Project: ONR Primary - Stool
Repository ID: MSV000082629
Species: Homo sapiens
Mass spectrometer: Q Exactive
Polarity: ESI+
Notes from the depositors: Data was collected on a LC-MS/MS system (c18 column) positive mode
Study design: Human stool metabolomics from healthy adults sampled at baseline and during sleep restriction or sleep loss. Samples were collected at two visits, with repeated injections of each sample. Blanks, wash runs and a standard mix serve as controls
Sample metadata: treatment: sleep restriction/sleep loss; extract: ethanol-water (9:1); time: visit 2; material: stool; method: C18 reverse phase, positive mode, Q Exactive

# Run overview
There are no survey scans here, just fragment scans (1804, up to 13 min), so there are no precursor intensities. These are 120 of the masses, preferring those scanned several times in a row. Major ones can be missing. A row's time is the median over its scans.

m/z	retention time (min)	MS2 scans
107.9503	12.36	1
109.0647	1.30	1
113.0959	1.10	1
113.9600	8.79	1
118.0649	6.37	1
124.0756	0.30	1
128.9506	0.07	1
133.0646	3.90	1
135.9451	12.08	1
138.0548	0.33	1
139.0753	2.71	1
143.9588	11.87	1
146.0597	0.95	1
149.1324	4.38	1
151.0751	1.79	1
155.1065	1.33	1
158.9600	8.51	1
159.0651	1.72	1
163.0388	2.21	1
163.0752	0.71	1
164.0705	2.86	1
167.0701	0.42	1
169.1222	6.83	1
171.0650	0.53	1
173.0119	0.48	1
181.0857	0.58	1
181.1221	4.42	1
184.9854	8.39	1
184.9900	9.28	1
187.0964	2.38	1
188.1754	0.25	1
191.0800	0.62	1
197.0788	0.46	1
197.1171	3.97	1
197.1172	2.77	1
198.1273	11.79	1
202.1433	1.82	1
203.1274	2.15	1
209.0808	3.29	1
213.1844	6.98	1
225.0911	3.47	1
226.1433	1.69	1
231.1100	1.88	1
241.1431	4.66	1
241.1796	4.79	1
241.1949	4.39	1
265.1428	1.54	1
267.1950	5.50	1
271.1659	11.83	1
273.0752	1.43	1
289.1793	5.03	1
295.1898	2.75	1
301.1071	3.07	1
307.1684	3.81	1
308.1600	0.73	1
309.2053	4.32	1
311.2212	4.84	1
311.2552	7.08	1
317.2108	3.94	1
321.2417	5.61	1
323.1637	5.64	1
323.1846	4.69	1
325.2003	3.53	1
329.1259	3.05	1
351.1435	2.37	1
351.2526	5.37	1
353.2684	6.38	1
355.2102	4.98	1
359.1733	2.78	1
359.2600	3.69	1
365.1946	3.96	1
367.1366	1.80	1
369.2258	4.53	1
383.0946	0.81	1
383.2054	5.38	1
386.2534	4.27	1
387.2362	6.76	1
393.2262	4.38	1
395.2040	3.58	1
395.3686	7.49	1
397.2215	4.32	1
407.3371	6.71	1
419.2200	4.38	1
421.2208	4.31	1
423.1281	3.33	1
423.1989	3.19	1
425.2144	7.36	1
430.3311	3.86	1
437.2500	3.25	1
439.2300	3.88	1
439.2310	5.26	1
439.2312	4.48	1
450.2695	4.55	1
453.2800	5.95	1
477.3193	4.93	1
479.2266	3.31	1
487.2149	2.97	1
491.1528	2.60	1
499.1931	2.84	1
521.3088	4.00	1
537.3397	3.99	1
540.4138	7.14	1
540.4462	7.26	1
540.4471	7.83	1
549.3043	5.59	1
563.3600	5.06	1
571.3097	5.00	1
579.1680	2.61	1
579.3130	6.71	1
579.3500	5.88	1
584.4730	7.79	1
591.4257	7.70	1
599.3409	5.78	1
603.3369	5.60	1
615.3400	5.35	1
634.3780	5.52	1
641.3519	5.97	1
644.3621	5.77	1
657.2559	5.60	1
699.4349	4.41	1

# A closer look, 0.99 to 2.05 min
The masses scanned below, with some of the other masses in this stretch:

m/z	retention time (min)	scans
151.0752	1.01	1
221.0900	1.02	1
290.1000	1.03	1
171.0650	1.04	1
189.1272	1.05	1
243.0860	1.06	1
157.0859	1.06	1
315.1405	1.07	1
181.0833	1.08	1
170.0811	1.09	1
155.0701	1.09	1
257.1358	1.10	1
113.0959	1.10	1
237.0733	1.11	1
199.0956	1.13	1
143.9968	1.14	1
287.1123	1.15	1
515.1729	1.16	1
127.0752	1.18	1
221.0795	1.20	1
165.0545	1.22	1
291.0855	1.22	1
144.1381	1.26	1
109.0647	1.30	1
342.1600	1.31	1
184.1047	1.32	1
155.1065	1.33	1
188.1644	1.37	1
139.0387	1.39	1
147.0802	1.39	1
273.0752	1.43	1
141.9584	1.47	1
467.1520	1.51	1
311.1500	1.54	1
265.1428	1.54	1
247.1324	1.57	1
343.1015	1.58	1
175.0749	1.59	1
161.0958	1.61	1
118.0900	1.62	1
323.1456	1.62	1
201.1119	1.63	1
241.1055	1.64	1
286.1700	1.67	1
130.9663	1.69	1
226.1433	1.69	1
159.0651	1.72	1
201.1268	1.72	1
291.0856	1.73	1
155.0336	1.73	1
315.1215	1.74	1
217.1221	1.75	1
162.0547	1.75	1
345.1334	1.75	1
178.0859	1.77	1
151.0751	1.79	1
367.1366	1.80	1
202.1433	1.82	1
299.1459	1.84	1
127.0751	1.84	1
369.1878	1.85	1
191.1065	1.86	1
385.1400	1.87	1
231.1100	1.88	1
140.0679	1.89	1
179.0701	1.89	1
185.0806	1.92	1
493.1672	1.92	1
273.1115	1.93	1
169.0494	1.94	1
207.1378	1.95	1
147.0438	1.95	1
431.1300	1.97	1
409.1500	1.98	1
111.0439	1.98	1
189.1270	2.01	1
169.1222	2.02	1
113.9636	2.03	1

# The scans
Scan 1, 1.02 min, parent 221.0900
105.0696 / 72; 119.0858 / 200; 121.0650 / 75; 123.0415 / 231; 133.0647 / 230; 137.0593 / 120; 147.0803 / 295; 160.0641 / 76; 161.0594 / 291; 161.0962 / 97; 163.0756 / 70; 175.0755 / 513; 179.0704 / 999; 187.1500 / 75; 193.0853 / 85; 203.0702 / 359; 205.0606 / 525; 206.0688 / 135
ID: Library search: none. Formula: undetermined. Low-mass fragments fit 121.0650 C8H9O+, 105.0696 C8H9+.

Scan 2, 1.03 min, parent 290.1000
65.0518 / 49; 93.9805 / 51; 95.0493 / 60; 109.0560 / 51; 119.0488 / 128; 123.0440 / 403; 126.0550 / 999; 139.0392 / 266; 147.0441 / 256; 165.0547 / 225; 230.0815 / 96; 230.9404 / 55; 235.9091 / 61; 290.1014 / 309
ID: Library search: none. Tentative formulas, best first: C13H17NNaO5+, score 0.09. Low-mass fragments fit 139.0392 C7H7O3+, 126.0550 C6H8NO2+, 123.0440 C7H7O2+, 119.0488 C8H7O+, 95.0493 C6H7O+.

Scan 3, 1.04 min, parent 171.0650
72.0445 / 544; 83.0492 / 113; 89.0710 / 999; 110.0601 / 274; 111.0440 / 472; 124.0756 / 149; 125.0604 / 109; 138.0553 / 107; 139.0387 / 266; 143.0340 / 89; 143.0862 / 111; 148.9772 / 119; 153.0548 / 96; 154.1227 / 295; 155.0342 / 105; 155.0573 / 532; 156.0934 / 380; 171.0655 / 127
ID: Composition C8H11O4+; not identified further. This scan alone may not settle the call.

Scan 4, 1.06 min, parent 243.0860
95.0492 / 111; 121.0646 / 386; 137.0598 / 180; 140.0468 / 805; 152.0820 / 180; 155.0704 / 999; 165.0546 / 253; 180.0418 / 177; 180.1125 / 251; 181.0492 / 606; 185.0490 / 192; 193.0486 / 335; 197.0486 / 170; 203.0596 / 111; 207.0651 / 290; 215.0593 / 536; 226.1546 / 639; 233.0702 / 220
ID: Ion C11H15O6+, likely [M+H]+ of C11H14O6; structure open. Confidence 0.94.
Possible structures for C11H14O6 [M+H]+ (probability):
2,3-dihydroxy-1-(4-hydroxy-3,5-dimethoxyphenyl)propan-1-one, COc1cc(C(=O)C(O)CO)cc(OC)c1O: 48%
methyl 2-hydroxy-2-(4-hydroxy-3,5-dimethoxyphenyl)acetate, COC(=O)C(O)c1cc(OC)c(O)c(OC)c1: 4%
other: 48%
Peak assignments:
m/z 207.0651 C11H11O4+
m/z 193.0486 C10H9O4+
m/z 181.0492 C9H9O4+
m/z 180.0418 C9H8O4+•
m/z 165.0546 C9H9O3+
m/z 155.0704 C8H11O3+
m/z 140.0468 C7H8O3+•
m/z 137.0598 C8H9O2+
m/z 121.0646 C8H9O+
m/z 95.0492 C6H7O+

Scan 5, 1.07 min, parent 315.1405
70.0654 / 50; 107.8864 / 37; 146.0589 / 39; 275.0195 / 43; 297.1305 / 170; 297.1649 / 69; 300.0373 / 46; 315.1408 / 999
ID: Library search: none. Formula: undetermined. Mass differences fit H2O to 297.1305. Low-mass fragments fit 70.0654 C4H8N+. Commonly read as 70.0654 (proline immonium), though other structures fit.

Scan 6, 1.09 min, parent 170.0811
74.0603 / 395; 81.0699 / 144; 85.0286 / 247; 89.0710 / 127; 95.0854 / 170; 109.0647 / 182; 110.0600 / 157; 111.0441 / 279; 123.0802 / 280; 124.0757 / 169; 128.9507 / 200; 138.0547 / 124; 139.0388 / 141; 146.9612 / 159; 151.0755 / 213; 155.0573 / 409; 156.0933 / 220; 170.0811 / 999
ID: Ion C8H12NO3+, likely [M+H]+ of C8H11NO3; structure open. Confidence 0.73.
Peak assignments:
m/z 170.0811 C8H12NO3+ precursor
m/z 155.0573 C7H9NO3+•
m/z 139.0388 C7H7O3+
m/z 138.0547 C7H8NO2+
m/z 124.0757 C7H10NO+
m/z 111.0441 C6H7O2+
m/z 110.0600 C6H8NO+
m/z 109.0647 C7H9O+
m/z 95.0854 C7H11+
m/z 85.0286 C4H5O2+
m/z 81.0699 C6H9+
m/z 74.0603 C3H8NO+

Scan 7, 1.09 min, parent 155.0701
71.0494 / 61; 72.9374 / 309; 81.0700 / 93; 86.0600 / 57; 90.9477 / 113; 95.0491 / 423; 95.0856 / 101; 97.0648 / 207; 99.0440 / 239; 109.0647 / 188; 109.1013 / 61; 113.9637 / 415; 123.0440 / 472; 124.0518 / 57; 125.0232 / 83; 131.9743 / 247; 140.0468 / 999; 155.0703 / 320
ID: Ion C8H11O3+, likely [M+H]+ of C8H10O3; structure open. Confidence 0.96.
Possible structures for C8H10O3 [M+H]+ (probability):
Syringol, COc1cccc(OC)c1O: 39%
2,5-Dimethoxyphenol, COc1ccc(OC)c(O)c1: 6%
2,4-Dimethoxyphenol, COc1ccc(O)c(OC)c1: 4%
other: 51%
Peak assignments:
m/z 155.0703 C8H11O3+ precursor
m/z 140.0468 C7H8O3+•
m/z 125.0232 C6H5O3+
m/z 123.0440 C7H7O2+
m/z 109.0647 C7H9O+
m/z 99.0440 C5H7O2+
m/z 97.0648 C6H9O+
m/z 95.0491 C6H7O+
m/z 81.0700 C6H9+
m/z 71.0494 C4H7O+

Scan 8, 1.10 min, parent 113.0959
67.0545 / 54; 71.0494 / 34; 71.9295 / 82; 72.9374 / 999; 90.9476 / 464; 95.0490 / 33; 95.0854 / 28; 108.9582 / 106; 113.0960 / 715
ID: Ion formula probably C7H13O+. Much of the strong signal is not assigned to this ion.

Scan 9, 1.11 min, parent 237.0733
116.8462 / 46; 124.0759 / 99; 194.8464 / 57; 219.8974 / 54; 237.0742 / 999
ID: Ion formula probably C10H14NaO5+. This ion alone may not settle the call.

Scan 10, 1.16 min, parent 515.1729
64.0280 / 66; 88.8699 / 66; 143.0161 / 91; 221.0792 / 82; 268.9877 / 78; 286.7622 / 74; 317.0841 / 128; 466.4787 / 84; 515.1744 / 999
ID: Ion formula probably C21H32NaO13+.

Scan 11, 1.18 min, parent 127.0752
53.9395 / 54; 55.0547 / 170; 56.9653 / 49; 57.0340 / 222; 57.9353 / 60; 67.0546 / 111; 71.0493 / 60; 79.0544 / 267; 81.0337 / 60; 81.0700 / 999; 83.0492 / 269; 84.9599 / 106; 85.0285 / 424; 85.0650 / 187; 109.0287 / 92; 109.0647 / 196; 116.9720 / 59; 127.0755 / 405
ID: Ion C7H11O2+, likely [M+H]+ of C7H10O2; structure open. Confidence 0.76.
Possible structures for C7H10O2 [M+H]+ (probability):
2-oxohept-3-enal, CCCC=CC(=O)C=O: 4%
5-propylfuran-3-one, CCCC1=CC(=O)CO1: 4%
2-propylbut-2-enedial, CCCC(C=O)=CC=O: 4%
4-oxohept-2-enal, CCCC(=O)C=CC=O: 4%
other: 84%
Peak assignments:
m/z 127.0755 C7H11O2+ precursor
m/z 109.0647 C7H9O+
m/z 85.0650 C5H9O+
m/z 85.0285 C4H5O2+
m/z 83.0492 C5H7O+
m/z 81.0700 C6H9+
m/z 81.0337 C5H5O+
m/z 79.0544 C6H7+
m/z 71.0493 C4H7O+
m/z 67.0546 C5H7+
m/z 57.0340 C3H5O+
m/z 55.0547 C4H7+

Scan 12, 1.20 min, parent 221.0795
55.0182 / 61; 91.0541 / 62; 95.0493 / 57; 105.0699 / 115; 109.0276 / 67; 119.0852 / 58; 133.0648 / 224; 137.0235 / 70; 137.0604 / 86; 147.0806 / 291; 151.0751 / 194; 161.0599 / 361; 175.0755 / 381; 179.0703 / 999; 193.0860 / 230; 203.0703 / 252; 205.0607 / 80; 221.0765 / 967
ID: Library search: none. Formula: undetermined. Mass differences fit H2O to 203.0703, CO to 193.0860, C2H2O to 179.0703. Low-mass fragments fit 119.0852 C9H11+, 105.0699 C8H9+, 95.0493 C6H7O+, 91.0541 C7H7+, 55.0182 C3H3O+.

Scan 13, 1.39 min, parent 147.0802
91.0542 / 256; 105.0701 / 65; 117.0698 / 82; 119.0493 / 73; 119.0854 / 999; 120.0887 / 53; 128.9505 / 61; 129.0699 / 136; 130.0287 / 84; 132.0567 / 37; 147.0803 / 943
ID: Composition C10H11O+; not identified further. Confidence 1.00.
Peak assignments:
m/z 147.0803 C10H11O+ precursor
m/z 129.0699 C10H9+
m/z 119.0854 C9H11+
m/z 119.0493 C8H7O+
m/z 117.0698 C9H9+
m/z 105.0701 C8H9+
m/z 91.0542 C7H7+

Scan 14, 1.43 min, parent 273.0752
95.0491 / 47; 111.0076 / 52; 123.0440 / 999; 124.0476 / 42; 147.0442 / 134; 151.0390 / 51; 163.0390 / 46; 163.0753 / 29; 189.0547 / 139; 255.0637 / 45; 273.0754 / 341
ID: Composition C15H13O5+; not identified further. Confidence 1.00.
Peak assignments:
m/z 273.0754 C15H13O5+ precursor
m/z 189.0547 C11H9O3+
m/z 163.0390 C9H7O3+
m/z 151.0390 C8H7O3+
m/z 147.0442 C9H7O2+
m/z 123.0440 C7H7O2+
m/z 111.0076 C5H3O3+
m/z 95.0491 C6H7O+

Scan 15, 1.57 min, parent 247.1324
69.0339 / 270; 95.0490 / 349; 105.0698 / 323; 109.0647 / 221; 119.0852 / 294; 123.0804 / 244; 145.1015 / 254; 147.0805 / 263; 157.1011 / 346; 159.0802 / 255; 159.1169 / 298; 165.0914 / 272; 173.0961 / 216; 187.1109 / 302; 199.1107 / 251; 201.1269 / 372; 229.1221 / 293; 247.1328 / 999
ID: Composition C15H19O3+; not identified further. Confidence 1.00. Class: Prenol lipids.
Peak assignments:
m/z 247.1328 C15H19O3+ precursor
m/z 229.1221 C15H17O2+
m/z 201.1269 C14H17O+
m/z 187.1109 C13H15O+
m/z 173.0961 C12H13O+
m/z 165.0914 C10H13O2+
m/z 159.1169 C12H15+
m/z 159.0802 C11H11O+
m/z 157.1011 C12H13+
m/z 147.0805 C10H11O+
m/z 145.1015 C11H13+
m/z 119.0852 C9H11+
m/z 109.0647 C7H9O+
m/z 105.0698 C8H9+
m/z 95.0490 C6H7O+
m/z 69.0339 C4H5O+

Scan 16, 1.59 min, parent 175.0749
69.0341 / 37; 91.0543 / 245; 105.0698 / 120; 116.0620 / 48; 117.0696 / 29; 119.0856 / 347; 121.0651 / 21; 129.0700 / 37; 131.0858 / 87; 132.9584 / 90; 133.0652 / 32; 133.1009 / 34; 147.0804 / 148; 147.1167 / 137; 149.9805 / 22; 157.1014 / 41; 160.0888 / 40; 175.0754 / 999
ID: Composition C11H11O2+; not identified further. Confidence 1.00.
Peak assignments:
m/z 175.0754 C11H11O2+ precursor
m/z 147.0804 C10H11O+
m/z 133.0652 C9H9O+
m/z 131.0858 C10H11+
m/z 129.0700 C10H9+
m/z 121.0651 C8H9O+
m/z 119.0856 C9H11+
m/z 117.0696 C9H9+
m/z 116.0620 C9H8+•
m/z 105.0698 C8H9+
m/z 91.0543 C7H7+
m/z 69.0341 C4H5O+

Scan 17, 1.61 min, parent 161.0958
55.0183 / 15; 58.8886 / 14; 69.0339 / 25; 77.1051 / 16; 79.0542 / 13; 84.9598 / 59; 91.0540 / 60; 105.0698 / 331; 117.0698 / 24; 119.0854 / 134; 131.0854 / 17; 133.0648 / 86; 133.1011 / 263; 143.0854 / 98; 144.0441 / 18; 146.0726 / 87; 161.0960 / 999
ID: Composition C11H13O+; not identified further. Confidence 1.00.
Peak assignments:
m/z 161.0960 C11H13O+ precursor
m/z 146.0726 C10H10O+•
m/z 143.0854 C11H11+
m/z 133.1011 C10H13+
m/z 133.0648 C9H9O+
m/z 131.0854 C10H11+
m/z 119.0854 C9H11+
m/z 117.0698 C9H9+
m/z 105.0698 C8H9+
m/z 91.0540 C7H7+
m/z 69.0339 C4H5O+
m/z 55.0183 C3H3O+

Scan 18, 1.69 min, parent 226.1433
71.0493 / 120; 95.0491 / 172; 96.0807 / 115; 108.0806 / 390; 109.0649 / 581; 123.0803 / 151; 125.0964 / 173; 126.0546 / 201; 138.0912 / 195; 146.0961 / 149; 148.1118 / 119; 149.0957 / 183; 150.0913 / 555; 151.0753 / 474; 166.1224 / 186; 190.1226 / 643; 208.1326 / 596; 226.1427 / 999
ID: Ion C12H20NO3+, likely [M+H]+ of C12H19NO3; structure open. Confidence 0.83.
Peak assignments:
m/z 226.1427 C12H20NO3+ precursor
m/z 208.1326 C12H18NO2+
m/z 190.1226 C12H16NO+
m/z 166.1224 C10H16NO+
m/z 151.0753 C9H11O2+
m/z 150.0913 C9H12NO+
m/z 149.0957 C10H13O+
m/z 148.1118 C10H14N+
m/z 146.0961 C10H12N+
m/z 138.0912 C8H12NO+
m/z 126.0546 C6H8NO2+
m/z 109.0649 C7H9O+
m/z 108.0806 C7H10N+
m/z 96.0807 C6H10N+
m/z 95.0491 C6H7O+
m/z 71.0493 C4H7O+

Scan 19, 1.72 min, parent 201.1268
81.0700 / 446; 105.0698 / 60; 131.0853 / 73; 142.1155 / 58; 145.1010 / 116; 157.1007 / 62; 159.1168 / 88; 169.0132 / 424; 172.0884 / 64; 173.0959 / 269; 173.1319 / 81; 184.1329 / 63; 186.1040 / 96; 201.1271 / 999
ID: Ion formula probably C14H17O+. Confidence 0.79.
Peak assignments:
m/z 201.1271 C14H17O+ precursor
m/z 186.1040 C13H14O+•
m/z 173.1319 C13H17+
m/z 173.0959 C12H13O+
m/z 172.0884 C12H12O+•
m/z 159.1168 C12H15+
m/z 157.1007 C12H13+
m/z 145.1010 C11H13+
m/z 131.0853 C10H11+
m/z 105.0698 C8H9+
m/z 81.0700 C6H9+

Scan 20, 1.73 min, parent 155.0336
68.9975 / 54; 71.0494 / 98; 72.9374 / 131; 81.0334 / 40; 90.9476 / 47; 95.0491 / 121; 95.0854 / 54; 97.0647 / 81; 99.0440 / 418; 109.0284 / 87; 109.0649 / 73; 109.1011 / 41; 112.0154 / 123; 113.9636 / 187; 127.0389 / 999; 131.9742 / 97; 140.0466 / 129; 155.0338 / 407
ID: Ion C7H7O4+, likely [M+H]+ of C7H6O4; structure open. Confidence 0.95.
Peak assignments:
m/z 155.0338 C7H7O4+ precursor
m/z 127.0389 C6H7O3+
m/z 112.0154 C5H4O3+•
m/z 109.0284 C6H5O2+
m/z 99.0440 C5H7O2+
m/z 71.0494 C4H7O+
m/z 68.9975 C3HO2+

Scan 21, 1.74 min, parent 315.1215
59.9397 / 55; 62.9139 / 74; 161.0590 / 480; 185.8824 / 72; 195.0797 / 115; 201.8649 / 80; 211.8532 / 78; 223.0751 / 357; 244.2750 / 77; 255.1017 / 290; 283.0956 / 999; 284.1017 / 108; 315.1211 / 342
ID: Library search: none. Formula: undetermined. Mass differences fit CH4O to 283.0956, C2H4O2 to 255.1017.

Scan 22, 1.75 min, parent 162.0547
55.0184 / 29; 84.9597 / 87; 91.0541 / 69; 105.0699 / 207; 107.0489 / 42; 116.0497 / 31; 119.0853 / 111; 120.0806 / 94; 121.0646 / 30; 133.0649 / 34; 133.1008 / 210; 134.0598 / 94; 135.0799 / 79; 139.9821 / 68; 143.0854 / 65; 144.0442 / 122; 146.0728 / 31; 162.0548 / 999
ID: Ion formula probably C9H8NO2+.

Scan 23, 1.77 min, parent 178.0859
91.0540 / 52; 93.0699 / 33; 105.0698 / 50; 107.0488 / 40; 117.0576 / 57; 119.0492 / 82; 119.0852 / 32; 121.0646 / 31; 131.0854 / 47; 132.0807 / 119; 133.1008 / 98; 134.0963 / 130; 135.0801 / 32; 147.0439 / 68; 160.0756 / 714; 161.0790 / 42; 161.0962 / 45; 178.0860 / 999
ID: Ion C10H12NO2+, likely [M+H]+ of C10H11NO2; structure open. Confidence 0.86.
Possible structures for C10H11NO2 [M+H]+ (probability):
CN1CC23CC1C=CC2=CC(=O)O3: 6%
3-(methylaminomethyl)-3H-2-benzofuran-1-one, CNCC1OC(=O)c2ccccc21: 6%
other: 88%
Peak assignments:
m/z 178.0860 C10H12NO2+ precursor
m/z 160.0756 C10H10NO+
m/z 147.0439 C9H7O2+
m/z 134.0963 C9H12N+
m/z 132.0807 C9H10N+
m/z 121.0646 C8H9O+
m/z 119.0852 C9H11+
m/z 119.0492 C8H7O+
m/z 107.0488 C7H7O+
m/z 105.0698 C8H9+
m/z 93.0699 C7H9+
m/z 91.0540 C7H7+

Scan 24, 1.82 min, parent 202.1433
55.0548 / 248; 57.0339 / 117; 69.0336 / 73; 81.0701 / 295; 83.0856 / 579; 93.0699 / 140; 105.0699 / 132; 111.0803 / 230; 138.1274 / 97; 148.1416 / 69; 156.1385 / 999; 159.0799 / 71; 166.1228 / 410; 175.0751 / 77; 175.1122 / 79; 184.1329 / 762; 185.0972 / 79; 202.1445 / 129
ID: Ion C10H20NO3+, likely [M+H]+ of C10H19NO3; structure open. Confidence 0.84.
Peak assignments:
m/z 202.1445 C10H20NO3+ precursor
m/z 184.1329 C10H18NO2+
m/z 166.1228 C10H16NO+
m/z 156.1385 C9H18NO+
m/z 138.1274 C9H16N+
m/z 111.0803 C7H11O+
m/z 105.0699 C8H9+
m/z 93.0699 C7H9+
m/z 83.0856 C6H11+
m/z 81.0701 C6H9+
m/z 69.0336 C4H5O+
m/z 57.0339 C3H5O+
m/z 55.0548 C4H7+

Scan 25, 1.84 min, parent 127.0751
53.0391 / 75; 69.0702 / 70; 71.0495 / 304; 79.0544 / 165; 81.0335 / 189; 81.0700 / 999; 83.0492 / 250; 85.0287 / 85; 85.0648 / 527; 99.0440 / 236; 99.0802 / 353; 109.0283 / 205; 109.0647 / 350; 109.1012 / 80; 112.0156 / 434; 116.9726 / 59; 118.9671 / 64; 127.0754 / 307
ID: Composition C7H11O2+; not identified further. Confidence 1.00.
Peak assignments:
m/z 127.0754 C7H11O2+ precursor
m/z 109.0647 C7H9O+
m/z 99.0802 C6H11O+
m/z 99.0440 C5H7O2+
m/z 85.0648 C5H9O+
m/z 85.0287 C4H5O2+
m/z 83.0492 C5H7O+
m/z 81.0700 C6H9+
m/z 81.0335 C5H5O+
m/z 79.0544 C6H7+
m/z 71.0495 C4H7O+
m/z 69.0702 C5H9+
m/z 53.0391 C4H5+

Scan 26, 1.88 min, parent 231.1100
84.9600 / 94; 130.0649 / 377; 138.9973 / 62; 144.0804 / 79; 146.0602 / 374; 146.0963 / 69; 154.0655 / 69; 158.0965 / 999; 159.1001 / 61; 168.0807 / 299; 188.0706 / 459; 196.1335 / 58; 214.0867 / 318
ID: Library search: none. Tentative formulas, best first: C11H16N2NaO2+, score 0.10. Low-mass fragments fit 146.0963 C10H12N+.

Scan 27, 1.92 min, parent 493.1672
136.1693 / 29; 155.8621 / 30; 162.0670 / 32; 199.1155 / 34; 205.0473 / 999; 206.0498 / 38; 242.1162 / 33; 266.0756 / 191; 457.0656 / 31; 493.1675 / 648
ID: Ion C22H30NaO11+, likely [M+Na]+ of C22H30O11; structure open. Confidence 0.95.
Possible structures for C22H30O11 [M+Na]+ (probability):
COc1cc(C(O)C(CO)Oc2c(OC)cc(C(O)C(O)CO)cc2OC)cc(OC)c1O (in silico): 18%
other: 82%
Peak assignments:
m/z 493.1675 C22H30NaO11+ precursor
m/z 266.0756 C11H15NaO6+•
m/z 205.0473 C9H10NaO4+

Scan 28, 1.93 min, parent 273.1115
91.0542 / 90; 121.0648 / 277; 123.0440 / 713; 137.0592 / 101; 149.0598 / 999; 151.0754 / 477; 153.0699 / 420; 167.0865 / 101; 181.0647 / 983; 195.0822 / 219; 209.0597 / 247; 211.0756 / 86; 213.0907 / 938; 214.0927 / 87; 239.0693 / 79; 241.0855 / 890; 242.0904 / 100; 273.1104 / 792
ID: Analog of Rhapontigenin (COc1ccc(C=Cc2cc(O)cc(O)c2)cc1O); mass difference +14.0157, +CH2. So [M+H]+ of C16H16O4. The formula is firmer than the structure.
Peak assignments:
m/z 273.1104 C16H17O4+ precursor
m/z 241.0855 C15H13O3+
m/z 213.0907 C14H13O2+
m/z 211.0756 C14H11O2+
m/z 209.0597 C14H9O2+
m/z 181.0647 C13H9O+
m/z 167.0865 C13H11+
m/z 153.0699 C12H9+
m/z 151.0754 C9H11O2+
m/z 149.0598 C9H9O2+
m/z 137.0592 C8H9O2+
m/z 123.0440 C7H7O2+
m/z 121.0648 C8H9O+
m/z 91.0542 C7H7+

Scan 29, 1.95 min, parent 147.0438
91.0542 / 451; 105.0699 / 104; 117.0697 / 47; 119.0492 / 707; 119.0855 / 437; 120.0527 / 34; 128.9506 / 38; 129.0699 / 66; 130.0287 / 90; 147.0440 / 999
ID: Composition C9H7O2+; not identified further. Possibly formed in the source. Confidence 0.97.
Peak assignments:
m/z 147.0440 C9H7O2+ precursor
m/z 119.0492 C8H7O+
m/z 91.0542 C7H7+

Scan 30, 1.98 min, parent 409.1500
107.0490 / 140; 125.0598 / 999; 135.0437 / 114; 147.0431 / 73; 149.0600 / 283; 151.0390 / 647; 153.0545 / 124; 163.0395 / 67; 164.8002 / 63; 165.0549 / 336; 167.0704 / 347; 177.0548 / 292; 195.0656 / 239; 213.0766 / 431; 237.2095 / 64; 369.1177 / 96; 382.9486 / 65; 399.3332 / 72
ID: Ion C20H25O9+, likely [M+H]+ of C20H24O9; structure open. Confidence 0.86.
Possible structures for C20H24O9 [M+H]+ (probability):
COc1cc(C(=O)C(CO)Oc2ccc(C(O)C(O)CO)cc2OC)ccc1O (in silico): 8%
COc1cc(C(O)C(CO)Oc2c(OC)cc(C(=O)CO)cc2OC)ccc1O: 3%
other: 89%
Peak assignments:
m/z 369.1177 C17H21O9+
m/z 213.0766 C10H13O5+
m/z 195.0656 C10H11O4+
m/z 177.0548 C10H9O3+
m/z 167.0704 C9H11O3+
m/z 165.0549 C9H9O3+
m/z 163.0395 C9H7O3+
m/z 153.0545 C8H9O3+
m/z 151.0390 C8H7O3+
m/z 149.0600 C9H9O2+
m/z 147.0431 C9H7O2+
m/z 135.0437 C8H7O2+
m/z 125.0598 C7H9O2+
m/z 107.0490 C7H7O+

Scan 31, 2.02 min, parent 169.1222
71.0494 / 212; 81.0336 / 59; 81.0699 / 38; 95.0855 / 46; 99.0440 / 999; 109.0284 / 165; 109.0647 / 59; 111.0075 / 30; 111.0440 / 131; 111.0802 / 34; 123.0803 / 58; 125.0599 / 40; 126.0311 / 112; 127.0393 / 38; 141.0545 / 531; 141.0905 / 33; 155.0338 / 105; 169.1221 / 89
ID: Ion C10H17O2+, likely [M+H]+ of C10H16O2; structure open. Confidence 0.86.
Peak assignments:
m/z 169.1221 C10H17O2+ precursor
m/z 111.0440 C6H7O2+
m/z 109.0647 C7H9O+
m/z 99.0440 C5H7O2+
m/z 95.0855 C7H11+
m/z 81.0336 C5H5O+
m/z 71.0494 C4H7O+

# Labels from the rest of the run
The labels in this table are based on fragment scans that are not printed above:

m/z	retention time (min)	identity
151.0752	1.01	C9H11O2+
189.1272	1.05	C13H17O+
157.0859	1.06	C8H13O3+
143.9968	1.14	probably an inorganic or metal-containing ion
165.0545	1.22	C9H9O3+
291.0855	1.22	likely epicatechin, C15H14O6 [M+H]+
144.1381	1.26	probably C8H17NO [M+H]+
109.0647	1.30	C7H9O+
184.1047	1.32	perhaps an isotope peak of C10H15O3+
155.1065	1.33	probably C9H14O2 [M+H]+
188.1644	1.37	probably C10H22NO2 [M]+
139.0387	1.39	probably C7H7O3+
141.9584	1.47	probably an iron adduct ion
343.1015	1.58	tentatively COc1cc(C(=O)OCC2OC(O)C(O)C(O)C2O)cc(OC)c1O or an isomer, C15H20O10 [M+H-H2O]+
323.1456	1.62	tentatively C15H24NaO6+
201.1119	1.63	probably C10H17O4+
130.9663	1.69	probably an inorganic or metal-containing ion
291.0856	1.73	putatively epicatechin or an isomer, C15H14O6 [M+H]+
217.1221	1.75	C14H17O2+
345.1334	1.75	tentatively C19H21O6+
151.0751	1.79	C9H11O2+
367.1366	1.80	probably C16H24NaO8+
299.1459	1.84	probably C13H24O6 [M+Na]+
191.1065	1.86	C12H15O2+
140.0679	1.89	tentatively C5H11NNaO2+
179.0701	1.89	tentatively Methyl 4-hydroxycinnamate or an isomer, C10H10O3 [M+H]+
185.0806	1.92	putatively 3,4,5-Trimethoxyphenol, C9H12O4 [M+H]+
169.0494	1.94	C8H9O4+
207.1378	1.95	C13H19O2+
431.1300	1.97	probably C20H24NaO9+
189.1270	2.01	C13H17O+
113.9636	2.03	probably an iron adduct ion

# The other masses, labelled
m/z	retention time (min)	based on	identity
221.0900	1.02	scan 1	unknown
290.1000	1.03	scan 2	unknown
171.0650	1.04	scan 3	probably C8H11O4+
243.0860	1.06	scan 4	probably C11H14O6 [M+H]+
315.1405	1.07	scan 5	unknown
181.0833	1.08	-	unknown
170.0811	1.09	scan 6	probably C8H11NO3 [M+H]+
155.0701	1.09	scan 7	probably C8H10O3 [M+H]+
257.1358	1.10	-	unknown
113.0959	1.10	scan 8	tentatively C7H13O+ (the spectrum may be mixed)
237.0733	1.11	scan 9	tentatively C10H14NaO5+
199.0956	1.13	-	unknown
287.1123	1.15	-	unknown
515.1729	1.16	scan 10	tentatively C21H32NaO13+
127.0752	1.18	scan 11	probably C7H10O2 [M+H]+
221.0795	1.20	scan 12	unknown
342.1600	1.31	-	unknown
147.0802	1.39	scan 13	C10H11O+
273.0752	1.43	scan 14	C15H13O5+
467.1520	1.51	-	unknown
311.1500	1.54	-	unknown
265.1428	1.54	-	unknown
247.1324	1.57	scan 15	C15H19O3+
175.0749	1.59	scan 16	C11H11O2+
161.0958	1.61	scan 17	C11H13O+
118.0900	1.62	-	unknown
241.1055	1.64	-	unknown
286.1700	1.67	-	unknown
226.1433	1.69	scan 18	probably C12H19NO3 [M+H]+
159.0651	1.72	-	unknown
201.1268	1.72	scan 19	tentatively C14H17O+
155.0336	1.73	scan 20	probably C7H6O4 [M+H]+
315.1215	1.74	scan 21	unknown
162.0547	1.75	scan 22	tentatively C9H8NO2+
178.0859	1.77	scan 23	probably C10H11NO2 [M+H]+
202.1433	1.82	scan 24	probably C10H19NO3 [M+H]+
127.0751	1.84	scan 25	C7H11O2+
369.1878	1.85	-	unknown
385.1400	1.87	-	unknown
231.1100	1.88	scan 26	unknown
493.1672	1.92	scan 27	probably C22H30O11 [M+Na]+
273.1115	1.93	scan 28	probably C16H16O4 [M+H]+
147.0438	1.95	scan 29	C9H7O2+
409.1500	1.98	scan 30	probably C20H24O9 [M+H]+
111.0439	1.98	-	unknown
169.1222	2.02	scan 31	probably C10H16O2 [M+H]+